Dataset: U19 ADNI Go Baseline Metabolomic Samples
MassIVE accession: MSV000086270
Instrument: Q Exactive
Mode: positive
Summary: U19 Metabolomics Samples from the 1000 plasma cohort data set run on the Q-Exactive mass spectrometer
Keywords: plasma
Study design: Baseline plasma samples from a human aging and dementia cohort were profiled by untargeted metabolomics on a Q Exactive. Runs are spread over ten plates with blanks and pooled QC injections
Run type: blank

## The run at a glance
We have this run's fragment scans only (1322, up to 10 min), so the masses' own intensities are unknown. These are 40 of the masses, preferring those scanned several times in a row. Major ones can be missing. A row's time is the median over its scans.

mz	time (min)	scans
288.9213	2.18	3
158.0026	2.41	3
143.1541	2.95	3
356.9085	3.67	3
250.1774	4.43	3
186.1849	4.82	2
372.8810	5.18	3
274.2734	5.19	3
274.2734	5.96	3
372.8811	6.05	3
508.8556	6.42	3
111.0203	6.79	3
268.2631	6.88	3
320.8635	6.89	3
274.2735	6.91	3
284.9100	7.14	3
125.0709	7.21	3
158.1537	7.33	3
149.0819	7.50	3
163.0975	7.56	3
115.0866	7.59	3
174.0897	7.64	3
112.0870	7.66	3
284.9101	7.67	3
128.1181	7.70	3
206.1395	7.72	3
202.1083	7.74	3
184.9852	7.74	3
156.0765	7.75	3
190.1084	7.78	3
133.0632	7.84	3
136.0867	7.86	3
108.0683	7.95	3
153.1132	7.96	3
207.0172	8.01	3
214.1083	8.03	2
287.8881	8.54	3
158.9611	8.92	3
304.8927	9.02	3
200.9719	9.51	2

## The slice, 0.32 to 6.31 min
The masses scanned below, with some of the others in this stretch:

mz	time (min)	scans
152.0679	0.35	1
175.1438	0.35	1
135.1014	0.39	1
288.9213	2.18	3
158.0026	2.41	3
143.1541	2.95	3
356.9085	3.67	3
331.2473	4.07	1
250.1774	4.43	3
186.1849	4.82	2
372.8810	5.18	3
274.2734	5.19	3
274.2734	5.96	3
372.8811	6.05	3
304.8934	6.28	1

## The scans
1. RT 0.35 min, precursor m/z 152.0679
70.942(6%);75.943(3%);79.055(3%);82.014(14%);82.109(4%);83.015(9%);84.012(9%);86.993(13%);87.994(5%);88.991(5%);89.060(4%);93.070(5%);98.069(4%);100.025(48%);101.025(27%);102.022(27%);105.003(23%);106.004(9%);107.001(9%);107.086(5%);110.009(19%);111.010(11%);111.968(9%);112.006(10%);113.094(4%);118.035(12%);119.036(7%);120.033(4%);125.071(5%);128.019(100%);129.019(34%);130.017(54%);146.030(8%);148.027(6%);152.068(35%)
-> Composition C6H11NNaO2+; not identified further. Another ion of the same compound would help confirm this. Some main peaks are unassigned, so the spectrum may be mixed.

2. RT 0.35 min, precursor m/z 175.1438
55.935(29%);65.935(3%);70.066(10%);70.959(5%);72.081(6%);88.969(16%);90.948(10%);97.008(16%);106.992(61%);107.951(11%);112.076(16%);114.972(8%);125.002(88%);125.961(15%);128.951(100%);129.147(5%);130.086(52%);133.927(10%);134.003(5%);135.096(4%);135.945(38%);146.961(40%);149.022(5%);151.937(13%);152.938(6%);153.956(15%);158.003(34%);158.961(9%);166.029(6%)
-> Best ion formula, uncertain: C8H19N2O2+. Some main peaks are unassigned, so the spectrum may be mixed.

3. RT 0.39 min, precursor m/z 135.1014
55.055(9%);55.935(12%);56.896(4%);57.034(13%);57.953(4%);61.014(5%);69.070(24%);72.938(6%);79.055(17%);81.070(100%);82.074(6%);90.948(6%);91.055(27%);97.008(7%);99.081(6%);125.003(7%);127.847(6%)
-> Likely formula C6H14O3 ([M+H]+, ion C6H15O3+). A better scan would help confirm this. (p = 0.92).
Annotated peaks: 55.055 = C4H7+; 57.034 = C3H5O+; 69.070 = C5H9+; 81.070 = C6H9+ loss of 3 H2O; 99.081 = C6H11O+ loss of 2 H2O
Structure candidates for C6H14O3 [M+H]+, most likely first: 25% Trimethylolpropane, CCC(CO)(CO)CO; 7% 1,2,6-Hexanetriol, OCCCCC(O)CO; 4% 2-methylpentane-1,2,4-triol, CC(O)CC(C)(O)CO; 64% something else

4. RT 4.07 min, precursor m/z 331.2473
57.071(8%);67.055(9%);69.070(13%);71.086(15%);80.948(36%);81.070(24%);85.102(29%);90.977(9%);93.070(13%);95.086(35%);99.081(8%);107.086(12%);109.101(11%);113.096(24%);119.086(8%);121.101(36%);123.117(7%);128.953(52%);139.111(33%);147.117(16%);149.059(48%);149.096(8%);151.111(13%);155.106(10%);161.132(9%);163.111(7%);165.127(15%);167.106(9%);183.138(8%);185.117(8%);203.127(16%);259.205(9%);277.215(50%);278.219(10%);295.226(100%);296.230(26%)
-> Likely formula C18H34O5 ([M+H]+, ion C18H35O5+). (p = 0.97).
Annotated peaks: 57.071 = C4H9+; 67.055 = C5H7+; 69.070 = C5H9+; 71.086 = C5H11+; 81.070 = C6H9+; 85.102 = C6H13+; 93.070 = C7H9+; 95.086 = C7H11+; 99.081 = C6H11O+; 107.086 = C8H11+; 109.101 = C8H13+; 113.096 = C7H13O+; 119.086 = C9H11+; 121.101 = C9H13+; 123.117 = C9H15+; 139.111 = C9H15O+; 147.117 = C11H15+; 149.059 = C9H9O2+; 149.096 = C10H13O+; 151.111 = C10H15O+; 155.106 = C9H15O2+; 161.132 = C12H17+; 163.111 = C11H15O+; 165.127 = C11H17O+; 167.106 = C10H15O2+; 183.138 = C11H19O2+; 185.117 = C10H17O3+; 203.127 = C10H19O4+; 259.205 = C18H27O+

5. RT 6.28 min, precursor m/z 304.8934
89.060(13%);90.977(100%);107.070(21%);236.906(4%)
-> Reads as inorganic or metal-containing ion. A better scan would help confirm this. (p = 0.78)

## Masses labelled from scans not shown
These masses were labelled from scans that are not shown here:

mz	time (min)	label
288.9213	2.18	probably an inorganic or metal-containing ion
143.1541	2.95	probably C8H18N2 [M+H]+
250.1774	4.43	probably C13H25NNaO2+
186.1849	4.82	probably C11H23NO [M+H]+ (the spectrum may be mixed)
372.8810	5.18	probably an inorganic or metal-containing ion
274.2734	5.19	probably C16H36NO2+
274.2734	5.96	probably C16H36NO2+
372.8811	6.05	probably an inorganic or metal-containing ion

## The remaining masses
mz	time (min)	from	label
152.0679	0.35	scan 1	probably C6H11NNaO2+ (the spectrum may be mixed)
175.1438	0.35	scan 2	tentatively C8H19N2O2+ (the spectrum may be mixed)
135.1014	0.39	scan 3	probably C6H14O3 [M+H]+
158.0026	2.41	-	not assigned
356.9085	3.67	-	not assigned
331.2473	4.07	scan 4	probably C18H34O5 [M+H]+
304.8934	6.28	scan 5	probably an inorganic or metal-containing ion